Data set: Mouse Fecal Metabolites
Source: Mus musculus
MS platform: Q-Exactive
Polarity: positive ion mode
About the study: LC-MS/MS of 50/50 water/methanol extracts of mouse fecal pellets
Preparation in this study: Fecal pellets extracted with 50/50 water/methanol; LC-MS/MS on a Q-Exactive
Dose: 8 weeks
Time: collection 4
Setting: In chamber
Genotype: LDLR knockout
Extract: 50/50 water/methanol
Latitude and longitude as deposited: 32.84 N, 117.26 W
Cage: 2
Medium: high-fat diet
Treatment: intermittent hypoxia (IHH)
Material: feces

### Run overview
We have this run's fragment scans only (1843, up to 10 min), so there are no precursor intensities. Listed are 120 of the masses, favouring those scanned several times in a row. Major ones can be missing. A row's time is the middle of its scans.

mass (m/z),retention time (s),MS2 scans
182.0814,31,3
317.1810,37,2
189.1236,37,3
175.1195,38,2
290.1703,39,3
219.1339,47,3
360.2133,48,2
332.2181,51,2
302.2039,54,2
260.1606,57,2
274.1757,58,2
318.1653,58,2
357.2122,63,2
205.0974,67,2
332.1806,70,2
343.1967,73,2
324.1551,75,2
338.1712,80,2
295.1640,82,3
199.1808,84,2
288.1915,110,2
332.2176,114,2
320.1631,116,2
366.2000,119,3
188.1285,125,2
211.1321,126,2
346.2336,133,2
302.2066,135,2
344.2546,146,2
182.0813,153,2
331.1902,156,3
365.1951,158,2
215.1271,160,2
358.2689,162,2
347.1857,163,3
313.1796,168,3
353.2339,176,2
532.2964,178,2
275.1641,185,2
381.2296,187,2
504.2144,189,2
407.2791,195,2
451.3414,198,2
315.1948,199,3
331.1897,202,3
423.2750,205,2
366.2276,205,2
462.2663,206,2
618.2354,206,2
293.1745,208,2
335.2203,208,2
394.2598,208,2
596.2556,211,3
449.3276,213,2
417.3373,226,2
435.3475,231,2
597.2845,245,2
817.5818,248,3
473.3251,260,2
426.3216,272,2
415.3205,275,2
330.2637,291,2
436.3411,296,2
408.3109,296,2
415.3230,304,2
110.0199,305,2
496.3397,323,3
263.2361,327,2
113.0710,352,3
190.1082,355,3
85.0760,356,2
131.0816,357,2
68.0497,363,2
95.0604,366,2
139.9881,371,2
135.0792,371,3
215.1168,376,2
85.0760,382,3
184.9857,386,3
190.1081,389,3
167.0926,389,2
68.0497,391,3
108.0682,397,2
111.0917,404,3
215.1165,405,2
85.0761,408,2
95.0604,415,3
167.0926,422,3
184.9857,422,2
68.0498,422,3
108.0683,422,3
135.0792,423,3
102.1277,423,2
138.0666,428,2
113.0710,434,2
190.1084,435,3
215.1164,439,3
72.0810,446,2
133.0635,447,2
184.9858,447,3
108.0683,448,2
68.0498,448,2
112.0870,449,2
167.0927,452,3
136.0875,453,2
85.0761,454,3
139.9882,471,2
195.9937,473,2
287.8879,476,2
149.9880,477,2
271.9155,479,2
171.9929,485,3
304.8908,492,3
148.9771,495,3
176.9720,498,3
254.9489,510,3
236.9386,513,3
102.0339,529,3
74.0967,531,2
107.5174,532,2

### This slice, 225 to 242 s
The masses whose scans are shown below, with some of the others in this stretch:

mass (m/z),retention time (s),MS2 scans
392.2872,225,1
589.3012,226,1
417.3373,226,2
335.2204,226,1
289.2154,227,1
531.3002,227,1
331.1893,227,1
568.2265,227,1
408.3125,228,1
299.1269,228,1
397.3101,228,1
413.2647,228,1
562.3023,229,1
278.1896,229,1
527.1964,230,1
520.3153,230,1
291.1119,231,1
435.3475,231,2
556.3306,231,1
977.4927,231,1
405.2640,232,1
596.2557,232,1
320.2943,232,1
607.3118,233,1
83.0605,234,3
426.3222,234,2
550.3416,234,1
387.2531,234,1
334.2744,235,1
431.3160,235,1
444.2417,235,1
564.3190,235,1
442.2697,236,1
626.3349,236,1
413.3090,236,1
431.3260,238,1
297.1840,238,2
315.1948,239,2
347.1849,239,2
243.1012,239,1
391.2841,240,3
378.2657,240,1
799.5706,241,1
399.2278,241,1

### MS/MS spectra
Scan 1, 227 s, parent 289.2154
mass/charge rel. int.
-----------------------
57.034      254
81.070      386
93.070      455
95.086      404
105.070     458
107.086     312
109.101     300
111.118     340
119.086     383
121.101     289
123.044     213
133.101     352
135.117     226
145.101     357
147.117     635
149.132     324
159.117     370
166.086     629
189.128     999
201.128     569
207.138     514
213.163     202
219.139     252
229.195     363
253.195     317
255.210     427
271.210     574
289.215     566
Composition C19H29O2+; not identified further. A better scan would help confirm this.
Annotated peaks: 57.034 C3H5O+ | 81.070 C6H9+ | 93.070 C7H9+ | 95.086 C7H11+ | 105.070 C8H9+ | 107.086 C8H11+ | 109.101 C8H13+ | 119.086 C9H11+ | 121.101 C9H13+ | 123.044 C7H7O2+ | 133.101 C10H13+ | 135.117 C10H15+ | 145.101 C11H13+ | 147.117 C11H15+ | 149.132 C11H17+ | 159.117 C12H15+ | 189.128 C13H17O+ | 201.128 C14H17O+ | 207.138 C13H19O2+ | 213.163 C16H21+ | 219.139 C14H19O2+ | 229.195 C17H25+ | 253.195 C19H25+ | 289.215 C19H29O2+ precursor

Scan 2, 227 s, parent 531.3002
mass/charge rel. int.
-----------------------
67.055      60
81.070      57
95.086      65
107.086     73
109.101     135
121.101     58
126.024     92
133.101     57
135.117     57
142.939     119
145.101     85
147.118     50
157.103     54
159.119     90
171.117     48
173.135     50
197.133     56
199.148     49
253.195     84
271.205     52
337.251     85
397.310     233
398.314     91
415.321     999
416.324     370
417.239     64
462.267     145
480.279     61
Likely formula C27H46O8S ([M+H]+, ion C27H47O8S+).

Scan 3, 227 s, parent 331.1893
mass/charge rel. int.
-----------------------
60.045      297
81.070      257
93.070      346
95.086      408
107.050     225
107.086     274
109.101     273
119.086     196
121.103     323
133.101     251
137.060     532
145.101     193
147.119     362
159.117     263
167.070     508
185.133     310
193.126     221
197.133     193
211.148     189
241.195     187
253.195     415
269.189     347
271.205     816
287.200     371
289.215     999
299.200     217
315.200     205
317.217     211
Ion formula probably C20H27O4+.
Annotated peaks: 81.070 C6H9+ | 93.070 C7H9+ | 95.086 C7H11+ | 107.050 C7H7O+ | 107.086 C8H11+ | 109.101 C8H13+ | 119.086 C9H11+ | 133.101 C10H13+ | 137.060 C8H9O2+ | 145.101 C11H13+ | 159.117 C12H15+ | 167.070 C9H11O3+ | 185.133 C14H17+ | 197.133 C15H17+ | 211.148 C16H19+ | 241.195 C18H25+ | 253.195 C19H25+ | 269.189 C19H25O+ | 287.200 C19H27O2+

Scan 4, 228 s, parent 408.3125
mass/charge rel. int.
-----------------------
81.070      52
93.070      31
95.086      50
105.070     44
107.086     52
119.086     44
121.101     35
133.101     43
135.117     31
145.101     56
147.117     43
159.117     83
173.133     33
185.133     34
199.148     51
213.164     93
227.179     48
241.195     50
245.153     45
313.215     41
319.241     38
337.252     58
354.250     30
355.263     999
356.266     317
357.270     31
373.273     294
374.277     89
[M+NH4]+ of C24H38O4; a weak lead is 7alpha-hydroxy-3-oxo-5beta-cholan-24-oate, CC(CCC(=O)O)C1CCC2C3C(O)CC4CC(=O)CCC4(C)C3CCC12C or something close to it. Likely class: Steroids and steroid derivatives.
Annotated peaks: 81.070 C6H9+ | 95.086 C7H11+ | 105.070 C8H9+ | 107.086 C8H11+ | 119.086 C9H11+ | 133.101 C10H13+ | 145.101 C11H13+ | 147.117 C11H15+ | 159.117 C12H15+ | 199.148 C15H19+ | 213.164 C16H21+ | 313.215 C21H29O2+ | 337.252 C24H33O+ | 355.263 C24H35O2+ | 373.273 C24H37O3+

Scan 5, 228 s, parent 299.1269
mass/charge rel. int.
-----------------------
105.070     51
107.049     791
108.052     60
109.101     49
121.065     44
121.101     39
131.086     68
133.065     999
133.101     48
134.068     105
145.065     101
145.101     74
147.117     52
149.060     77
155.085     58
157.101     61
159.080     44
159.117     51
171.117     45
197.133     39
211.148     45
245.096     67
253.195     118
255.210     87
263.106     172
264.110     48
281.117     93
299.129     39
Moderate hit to Enterolactone, O=C1OCC(Cc2cccc(O)c2)C1Cc1cccc(O)c1; C18H18O4 as [M+H]+. The formula is firmer than the structure. (Lignans, neolignans and related compounds / Furanoid lignans).
Annotated peaks: 105.070 C8H9+ | 107.049 C7H7O+ | 121.065 C8H9O+ | 133.065 C9H9O+ | 145.065 C10H9O+ | 149.060 C9H9O2+ | 159.080 C11H11O+ | 245.096 C18H13O+ | 263.106 C18H15O2+ | 281.117 C18H17O3+ | 299.129 C18H19O4+ precursor

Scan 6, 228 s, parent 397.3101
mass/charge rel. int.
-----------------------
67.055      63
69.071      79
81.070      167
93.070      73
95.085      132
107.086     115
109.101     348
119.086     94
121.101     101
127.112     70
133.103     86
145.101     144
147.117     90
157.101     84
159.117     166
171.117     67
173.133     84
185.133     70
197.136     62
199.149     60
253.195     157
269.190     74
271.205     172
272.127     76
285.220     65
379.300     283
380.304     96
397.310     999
Composition C27H41O2+; not identified further. Likely class: Steroids and steroid derivatives.
Annotated peaks: 67.055 C5H7+ | 69.071 C5H9+ | 81.070 C6H9+ | 93.070 C7H9+ | 95.085 C7H11+ | 107.086 C8H11+ | 109.101 C8H13+ | 119.086 C9H11+ | 121.101 C9H13+ | 127.112 C8H15O+ | 145.101 C11H13+ | 147.117 C11H15+ | 157.101 C12H13+ | 159.117 C12H15+ | 171.117 C13H15+ | 173.133 C13H17+ | 185.133 C14H17+ | 199.149 C15H19+ | 253.195 C19H25+ | 269.190 C19H25O+ | 271.205 C19H27O+ | 285.220 C20H29O+ | 379.300 C27H39O+ | 397.310 C27H41O2+ precursor

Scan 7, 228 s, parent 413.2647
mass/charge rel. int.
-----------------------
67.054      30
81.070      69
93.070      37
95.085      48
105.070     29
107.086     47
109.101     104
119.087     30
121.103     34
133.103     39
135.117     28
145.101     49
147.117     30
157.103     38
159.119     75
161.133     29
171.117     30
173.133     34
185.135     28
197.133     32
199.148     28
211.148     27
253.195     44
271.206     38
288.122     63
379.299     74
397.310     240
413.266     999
Comes out with scan 4, and together they fit one molecule, C24H38O4, as [M+NH4]+ there and [M+Na]+ here. The ion is then C24H38NaO4+.
Possible structures for C24H38O4 [M+Na]+ (probability): Apocholic acid, CC(CCC(=O)O)C1CCC2=C3CCC4CC(O)CCC4(C)C3CC(O)C21C 18% | CC(CCC(=O)O)C1CCC2C3CC(=O)C4CC(O)CCC4(C)C3CCC12C 10% | 3a,7k-chenodeoxy-cholic-acid, CC(CCC(=O)O)C1CCC2C3C(=O)CC4CC(O)CCC4(C)C3CCC12C 8% | 3beta-Hydroxy-11-oxo-5beta-cholan-24-oic Acid, CC(CCC(=O)O)C1CCC2C3CCC4CC(O)CCC4(C)C3C(=O)CC12C 3% | not listed 61%
Annotated peaks: 67.054 C5H7+ | 81.070 C6H9+ | 93.070 C7H9+ | 95.085 C7H11+ | 105.070 C8H9+ | 107.086 C8H11+ | 109.101 C8H13+ | 135.117 C10H15+ | 145.101 C11H13+ | 147.117 C11H15+ | 161.133 C12H17+ | 171.117 C13H15+ | 173.133 C13H17+ | 197.133 C15H17+ | 199.148 C15H19+ | 211.148 C16H19+ | 253.195 C19H25+ | 271.206 C19H27O+ | 413.266 C24H38NaO4+ precursor

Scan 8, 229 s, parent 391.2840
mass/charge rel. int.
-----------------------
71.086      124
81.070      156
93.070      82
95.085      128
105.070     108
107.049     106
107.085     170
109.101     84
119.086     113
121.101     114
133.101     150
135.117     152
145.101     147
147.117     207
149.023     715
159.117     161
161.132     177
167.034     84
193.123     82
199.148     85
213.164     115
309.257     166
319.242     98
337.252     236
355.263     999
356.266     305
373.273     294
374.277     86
Likely formula C24H40O5 ([M+H-H2O]+, ion C24H39O4+). Likely class: Steroids and steroid derivatives.
Possible structures (probability): 3alpha,12beta-Dihydroxy-5beta-chol-9(11)-en-24-oic Acid, CC(CCC(=O)O)C1CCC2C3CCC4CC(O)CCC4(C)C3=CC(O)C12C as [M+H]+ 14% | 3beta-Hydroxy-11-oxo-5beta-cholan-24-oic Acid, CC(CCC(=O)O)C1CCC2C3CCC4CC(O)CCC4(C)C3C(=O)CC12C as [M+H]+ 4% | CC(CCC(=O)O)C1CCC2C3C(O)CC4CC(O)CCC4(C)C3C(O)CC12C as [M+H-H2O]+ 4% | cholic acid, CC(CCC(=O)O)C1CCC2C3C(O)CC4CC(O)CCC4(C)C3CC(O)C12C as [M+H-H2O]+ 3% | not listed 75%
Annotated peaks: 71.086 C5H11+ | 81.070 C6H9+ | 93.070 C7H9+ | 95.085 C7H11+ | 105.070 C8H9+ | 107.049 C7H7O+ | 107.085 C8H11+ | 109.101 C8H13+ | 119.086 C9H11+ | 121.101 C9H13+ | 133.101 C10H13+ | 135.117 C10H15+ | 145.101 C11H13+ | 147.117 C11H15+ | 149.023 C8H5O3+ | 159.117 C12H15+ | 161.132 C12H17+ | 167.034 C8H7O4+ | 193.123 C12H17O2+ | 199.148 C15H19+ | 213.164 C16H21+ | 309.257 C23H33+ | 319.242 C24H31+ | 337.252 C24H33O+ | 355.263 C24H35O2+ | 373.273 C24H37O3+

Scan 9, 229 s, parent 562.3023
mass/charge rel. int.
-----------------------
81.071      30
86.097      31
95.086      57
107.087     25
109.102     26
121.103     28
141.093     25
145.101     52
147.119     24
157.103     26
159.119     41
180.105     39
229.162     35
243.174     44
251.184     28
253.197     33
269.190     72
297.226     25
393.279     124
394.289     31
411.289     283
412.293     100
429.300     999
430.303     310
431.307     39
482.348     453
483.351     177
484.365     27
Ion formula probably C27H48NO9S+. A better scan would help confirm this.

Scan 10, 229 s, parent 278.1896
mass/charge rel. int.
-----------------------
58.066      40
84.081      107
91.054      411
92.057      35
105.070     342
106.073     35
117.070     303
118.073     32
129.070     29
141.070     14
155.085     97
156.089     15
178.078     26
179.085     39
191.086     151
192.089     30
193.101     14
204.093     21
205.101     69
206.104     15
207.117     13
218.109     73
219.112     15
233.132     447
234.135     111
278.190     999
[M+H]+, C20H23N, CN(C)CCC=C1c2ccccc2CCc2ccccc21, Amitriptyline [level 2]. Compound class: Benzenoids / Dibenzocycloheptenes.
Annotated peaks: 58.066 C3H8N+ dimethyliminium | 84.081 C5H10N+ | 91.054 C7H7+ benzyl/tropylium | 105.070 C8H9+ | 117.070 C9H9+ | 129.070 C10H9+ | 141.070 C11H9+ | 155.085 C12H11+ | 179.085 C14H11+ | 191.086 C15H11+ | 193.101 C15H13+ | 205.101 C16H13+ (*C=C1c2ccccc2CCc2ccccc21) | 207.117 C16H15+ (*C=C1c2ccccc2CCc2ccccc21) | 218.109 C17H14+• | 233.132 C18H17+ | 278.190 C20H24N+ precursor

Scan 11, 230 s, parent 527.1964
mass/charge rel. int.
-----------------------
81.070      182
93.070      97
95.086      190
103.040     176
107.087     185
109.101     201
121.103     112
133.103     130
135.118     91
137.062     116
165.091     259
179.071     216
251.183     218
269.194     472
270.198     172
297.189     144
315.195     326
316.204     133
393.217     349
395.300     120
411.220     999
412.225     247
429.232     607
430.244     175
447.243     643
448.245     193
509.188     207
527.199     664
Losses from the precursor: H2O to 509.188, SO3 to 447.243. Fragments with one fitting formula: 109.101 C8H13+, 95.086 C7H11+, 93.070 C7H9+, 81.070 C6H9+.

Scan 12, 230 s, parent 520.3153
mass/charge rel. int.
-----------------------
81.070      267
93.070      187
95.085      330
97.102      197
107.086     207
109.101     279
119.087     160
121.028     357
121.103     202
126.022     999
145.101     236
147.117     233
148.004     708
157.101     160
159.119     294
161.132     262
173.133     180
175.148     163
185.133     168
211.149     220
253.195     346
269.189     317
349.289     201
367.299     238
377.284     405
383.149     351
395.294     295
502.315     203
Fragments with one fitting formula: 173.133 C13H17+, 161.132 C12H17+, 157.101 C12H13+, 147.117 C11H15+, 145.101 C11H13+, 109.101 C8H13+, 107.086 C8H11+, 97.102 C7H13+, 95.085 C7H11+, 93.070 C7H9+, 81.070 C6H9+.

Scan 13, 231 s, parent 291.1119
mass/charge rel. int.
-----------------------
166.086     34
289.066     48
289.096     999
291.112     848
Ranked ion formulas (unconfirmed): C18H15N2O2+, score 0.70. If right, neutral C18H14N2O2, [M+H]+.

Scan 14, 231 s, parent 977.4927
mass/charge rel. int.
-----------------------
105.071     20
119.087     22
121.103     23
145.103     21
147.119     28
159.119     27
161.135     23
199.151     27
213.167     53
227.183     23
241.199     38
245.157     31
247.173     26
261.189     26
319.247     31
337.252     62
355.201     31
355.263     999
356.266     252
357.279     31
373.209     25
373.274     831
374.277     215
Composition C48H81O16S2+; not identified further. Likely class: Steroids and steroid derivatives.
Possible structures for C24H40O8S [2M+H]+ (probability): Cholic acid 3-sulfate, CC(CCC(=O)O)C1CCC2C3C(O)CC4CC(OS(=O)(=O)O)CCC4(C)C3CC(O)C12C 13% | not listed 87%
Annotated peaks: 213.167 C13H25S+ | 337.252 C24H33O+ | 355.263 C24H35O2+ | 373.274 C24H37O3+

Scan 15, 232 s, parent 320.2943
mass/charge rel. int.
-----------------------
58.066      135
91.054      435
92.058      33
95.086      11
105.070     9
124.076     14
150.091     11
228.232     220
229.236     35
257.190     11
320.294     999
Likely formula C21H38NO ([M]+, ion C21H38NO+). Likely class: Benzene and substituted derivatives.
Possible structures for C21H38NO [M]+ (probability): benzyl-(12-hydroxydodecyl)-dimethylazanium, C[N+](C)(CCCCCCCCCCCCO)Cc1ccccc1 49% | benzyl-(11-hydroxydodecyl)-dimethylazanium, CC(O)CCCCCCCCCC[N+](C)(C)Cc1ccccc1 8% | benzyl-(2-hydroxydodecyl)-dimethylazanium, CCCCCCCCCCC(O)C[N+](C)(C)Cc1ccccc1 5% | not listed 38%
Annotated peaks: 58.066 C3H8N+ | 91.054 C7H7+ | 228.232 C14H30NO+ | 320.294 C21H38NO+ precursor

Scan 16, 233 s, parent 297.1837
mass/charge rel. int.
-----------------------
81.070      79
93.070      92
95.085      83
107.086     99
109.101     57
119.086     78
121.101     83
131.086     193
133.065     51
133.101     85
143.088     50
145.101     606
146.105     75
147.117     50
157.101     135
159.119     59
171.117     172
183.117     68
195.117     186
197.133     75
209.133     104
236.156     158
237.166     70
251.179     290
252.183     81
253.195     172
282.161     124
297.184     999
Composition C20H25O2+; not identified further.
Annotated peaks: 81.070 C6H9+ | 93.070 C7H9+ | 95.085 C7H11+ | 107.086 C8H11+ | 109.101 C8H13+ | 119.086 C9H11+ | 121.101 C9H13+ | 131.086 C10H11+ | 133.065 C9H9O+ | 133.101 C10H13+ | 145.101 C11H13+ | 147.117 C11H15+ | 157.101 C12H13+ | 171.117 C13H15+ | 183.117 C14H15+ | 195.117 C15H15+ | 197.133 C15H17+ | 209.133 C16H17+ | 236.156 C18H20+• | 251.179 C19H23+ | 253.195 C19H25+ | 282.161 C19H22O2+• | 297.184 C20H25O2+ precursor

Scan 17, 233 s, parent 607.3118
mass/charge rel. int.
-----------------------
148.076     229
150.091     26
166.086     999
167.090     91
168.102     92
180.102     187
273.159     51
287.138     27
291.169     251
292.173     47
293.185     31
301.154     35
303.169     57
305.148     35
Composition C33H43N4O7+; not identified further. Likely class: Tetrapyrroles and derivatives.
Annotated peaks: 148.076 C9H10NO+ | 166.086 C9H12NO2+ | 168.102 C9H14NO2+ | 180.102 C10H14NO2+ | 273.159 C16H21N2O2+ | 291.169 C16H23N2O3+ | 303.169 C17H23N2O3+

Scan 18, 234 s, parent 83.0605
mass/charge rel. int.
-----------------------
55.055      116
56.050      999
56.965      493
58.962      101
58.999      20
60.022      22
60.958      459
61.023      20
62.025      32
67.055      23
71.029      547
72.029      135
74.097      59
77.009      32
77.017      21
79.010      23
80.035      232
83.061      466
Composition C4H7N2+; not identified further. A better scan would help confirm this. Much of the strong signal is not assigned to this ion.

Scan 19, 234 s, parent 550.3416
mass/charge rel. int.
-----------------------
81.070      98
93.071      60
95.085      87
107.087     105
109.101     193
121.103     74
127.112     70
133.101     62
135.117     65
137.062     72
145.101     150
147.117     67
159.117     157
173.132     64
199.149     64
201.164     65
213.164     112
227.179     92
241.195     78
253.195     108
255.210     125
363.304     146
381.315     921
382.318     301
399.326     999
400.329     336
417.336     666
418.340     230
Likely formula C27H48O8S ([M+NH4]+, ion C27H52NO8S+).

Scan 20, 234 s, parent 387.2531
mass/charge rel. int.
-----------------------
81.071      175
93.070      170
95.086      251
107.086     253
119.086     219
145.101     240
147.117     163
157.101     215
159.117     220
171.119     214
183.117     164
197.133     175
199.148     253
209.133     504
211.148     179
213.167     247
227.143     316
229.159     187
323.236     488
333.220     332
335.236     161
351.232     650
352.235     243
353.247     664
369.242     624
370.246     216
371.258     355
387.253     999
Composition C24H35O4+; not identified further. Likely class: Steroids and steroid derivatives.
Annotated peaks: 81.071 C6H9+ | 93.070 C7H9+ | 95.086 C7H11+ | 107.086 C8H11+ | 119.086 C9H11+ | 145.101 C11H13+ | 147.117 C11H15+ | 157.101 C12H13+ | 159.117 C12H15+ | 183.117 C14H15+ | 197.133 C15H17+ | 199.148 C15H19+ | 209.133 C16H17+ | 211.148 C16H19+ | 227.143 C16H19O+ | 229.159 C16H21O+ | 323.236 C23H31O+ | 333.220 C24H29O+ | 351.232 C24H31O2+ | 369.242 C24H33O3+ | 387.253 C24H35O4+ precursor

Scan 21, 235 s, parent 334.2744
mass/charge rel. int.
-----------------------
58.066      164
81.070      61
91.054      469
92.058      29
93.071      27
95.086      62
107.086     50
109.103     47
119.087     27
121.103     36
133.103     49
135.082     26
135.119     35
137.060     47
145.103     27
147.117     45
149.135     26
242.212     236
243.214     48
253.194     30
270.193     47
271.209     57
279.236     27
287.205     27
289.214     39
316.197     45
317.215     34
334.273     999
Likely formula C21H36NO2 ([M]+, ion C21H36NO2+). Likely class: Benzene and substituted derivatives.
Possible structures for C21H36NO2 [M]+ (probability): C[N+](C)(CCCCCCCCCCCC(=O)O)Cc1ccccc1 (in silico) 22% | not listed 78%
Annotated peaks: 58.066 C3H8N+ | 81.070 C6H9+ | 91.054 C7H7+ | 93.071 C7H9+ | 95.086 C7H11+ | 107.086 C8H11+ | 137.060 C8H9O2+ | 147.117 C11H15+ | 242.212 C14H28NO2+ | 253.194 C19H25+ | 334.273 C21H36NO2+ precursor

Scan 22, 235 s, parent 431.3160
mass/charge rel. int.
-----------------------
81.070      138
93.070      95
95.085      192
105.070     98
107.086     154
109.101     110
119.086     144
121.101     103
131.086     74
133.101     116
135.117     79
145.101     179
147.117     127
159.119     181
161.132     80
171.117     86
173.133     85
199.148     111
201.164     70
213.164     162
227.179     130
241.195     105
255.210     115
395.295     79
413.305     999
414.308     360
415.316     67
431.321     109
Composition C27H43O4+; not identified further. Likely class: Steroids and steroid derivatives.
Annotated peaks: 81.070 C6H9+ | 93.070 C7H9+ | 95.085 C7H11+ | 105.070 C8H9+ | 107.086 C8H11+ | 109.101 C8H13+ | 119.086 C9H11+ | 121.101 C9H13+ | 131.086 C10H11+ | 133.101 C10H13+ | 135.117 C10H15+ | 145.101 C11H13+ | 147.117 C11H15+ | 161.132 C12H17+ | 171.117 C13H15+ | 173.133 C13H17+ | 199.148 C15H19+ | 201.164 C15H21+ | 213.164 C16H21+ | 227.179 C17H23+ | 241.195 C18H25+ | 255.210 C19H27+ | 395.295 C27H39O2+ | 413.305 C27H41O3+ | 431.321 C27H43O4+ precursor

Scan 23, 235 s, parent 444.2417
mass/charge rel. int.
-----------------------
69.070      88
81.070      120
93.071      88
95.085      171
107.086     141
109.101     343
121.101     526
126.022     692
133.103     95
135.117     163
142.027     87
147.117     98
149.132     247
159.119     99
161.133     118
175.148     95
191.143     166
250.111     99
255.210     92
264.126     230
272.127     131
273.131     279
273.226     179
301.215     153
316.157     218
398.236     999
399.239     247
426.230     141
Likely formula C22H37NO6S ([M+H]+, ion C22H38NO6S+). Likely class: Prenol lipids.
Annotated peaks: 69.070 C5H9+ | 81.070 C6H9+ | 93.071 C7H9+ | 95.085 C7H11+ | 107.086 C8H11+ | 109.101 C8H13+ | 121.101 C9H13+ | 126.022 C2H8NO3S+ | 135.117 C10H15+ | 147.117 C11H15+ | 149.132 C11H17+ | 159.119 C9H19S+ | 161.133 C12H17+ | 175.148 C13H19+ | 191.143 C13H19O+ | 250.111 C10H20NO4S+ | 255.210 C19H27+ | 264.126 C11H22NO4S+ | 272.127 C13H20O6+• | 273.226 C16H33OS+ | 301.215 C20H29O2+ | 316.157 C15H26NO4S+ | 398.236 C21H36NO4S+ | 426.230 C22H36NO5S+

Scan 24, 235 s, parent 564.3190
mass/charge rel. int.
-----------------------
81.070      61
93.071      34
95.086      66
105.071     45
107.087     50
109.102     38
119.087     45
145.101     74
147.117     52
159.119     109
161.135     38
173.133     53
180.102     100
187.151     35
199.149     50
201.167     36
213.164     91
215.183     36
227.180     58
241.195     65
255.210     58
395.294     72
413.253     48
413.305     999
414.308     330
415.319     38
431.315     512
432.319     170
Likely formula C27H46O9S ([M+NH4]+, ion C27H50NO9S+).

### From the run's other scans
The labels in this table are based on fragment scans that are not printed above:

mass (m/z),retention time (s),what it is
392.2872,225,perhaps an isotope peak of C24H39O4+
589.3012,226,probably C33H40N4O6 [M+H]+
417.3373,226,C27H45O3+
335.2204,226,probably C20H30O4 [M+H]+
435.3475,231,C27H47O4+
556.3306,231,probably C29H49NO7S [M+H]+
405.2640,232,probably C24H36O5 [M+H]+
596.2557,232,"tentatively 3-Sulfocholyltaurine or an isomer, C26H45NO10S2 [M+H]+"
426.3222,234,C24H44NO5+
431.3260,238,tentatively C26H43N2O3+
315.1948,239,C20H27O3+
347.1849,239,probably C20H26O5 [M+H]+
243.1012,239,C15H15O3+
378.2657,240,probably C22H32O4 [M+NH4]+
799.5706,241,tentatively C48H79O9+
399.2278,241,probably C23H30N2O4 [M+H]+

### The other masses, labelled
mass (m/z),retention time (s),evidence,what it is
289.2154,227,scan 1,probably C19H29O2+
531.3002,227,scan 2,probably C27H46O8S [M+H]+
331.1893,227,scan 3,tentatively C20H27O4+
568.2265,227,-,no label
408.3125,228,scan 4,"tentatively 7alpha-hydroxy-3-oxo-5beta-cholan-24-oate or an isomer, C24H38O4 [M+NH4]+"
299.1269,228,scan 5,"tentatively Enterolactone or an isomer, C18H18O4 [M+H]+"
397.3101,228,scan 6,C27H41O2+
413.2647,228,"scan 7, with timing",probably [M+Na]+ of the molecule that gives 408.3125 (tentatively 7alpha-hydroxy-3-oxo-5beta-cholan-24-oate or an isomer)
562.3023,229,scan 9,tentatively C27H48NO9S+
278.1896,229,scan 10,"putatively Amitriptyline, C20H23N [M+H]+"
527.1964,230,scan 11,no label
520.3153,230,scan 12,no label
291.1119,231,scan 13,no label
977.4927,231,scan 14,C48H81O16S2+
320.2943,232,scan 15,probably C21H38NO [M]+
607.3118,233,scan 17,C33H43N4O7+
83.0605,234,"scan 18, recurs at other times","probably C4H7N2+ (the spectrum may be mixed) (perhaps background, or a peak's tail)"
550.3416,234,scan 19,probably C27H48O8S [M+NH4]+
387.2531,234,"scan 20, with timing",probably [M+H-H2O]+ of the molecule that gives 405.2640 (C24H36O5)
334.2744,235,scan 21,probably C21H36NO2 [M]+
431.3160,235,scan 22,C27H43O4+
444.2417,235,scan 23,probably C22H37NO6S [M+H]+
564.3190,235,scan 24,probably C27H46O9S [M+NH4]+
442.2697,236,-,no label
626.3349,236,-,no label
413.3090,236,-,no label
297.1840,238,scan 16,C20H25O2+
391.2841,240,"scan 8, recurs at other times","probably C24H40O5 [M+H-H2O]+ (perhaps background, or a peak's tail)"

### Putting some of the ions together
- At 228 s, 2 masses probably come from one molecule, tentatively 7alpha-hydroxy-3-oxo-5beta-cholan-24-oate or an isomer (C24H38O4): 408.3125 [M+NH4]+ and 413.2647 [M+Na]+.
- At 232 s, 2 masses probably come from one molecule, C24H36O5: 405.2640 [M+H]+ and 387.2531 [M+H-H2O]+.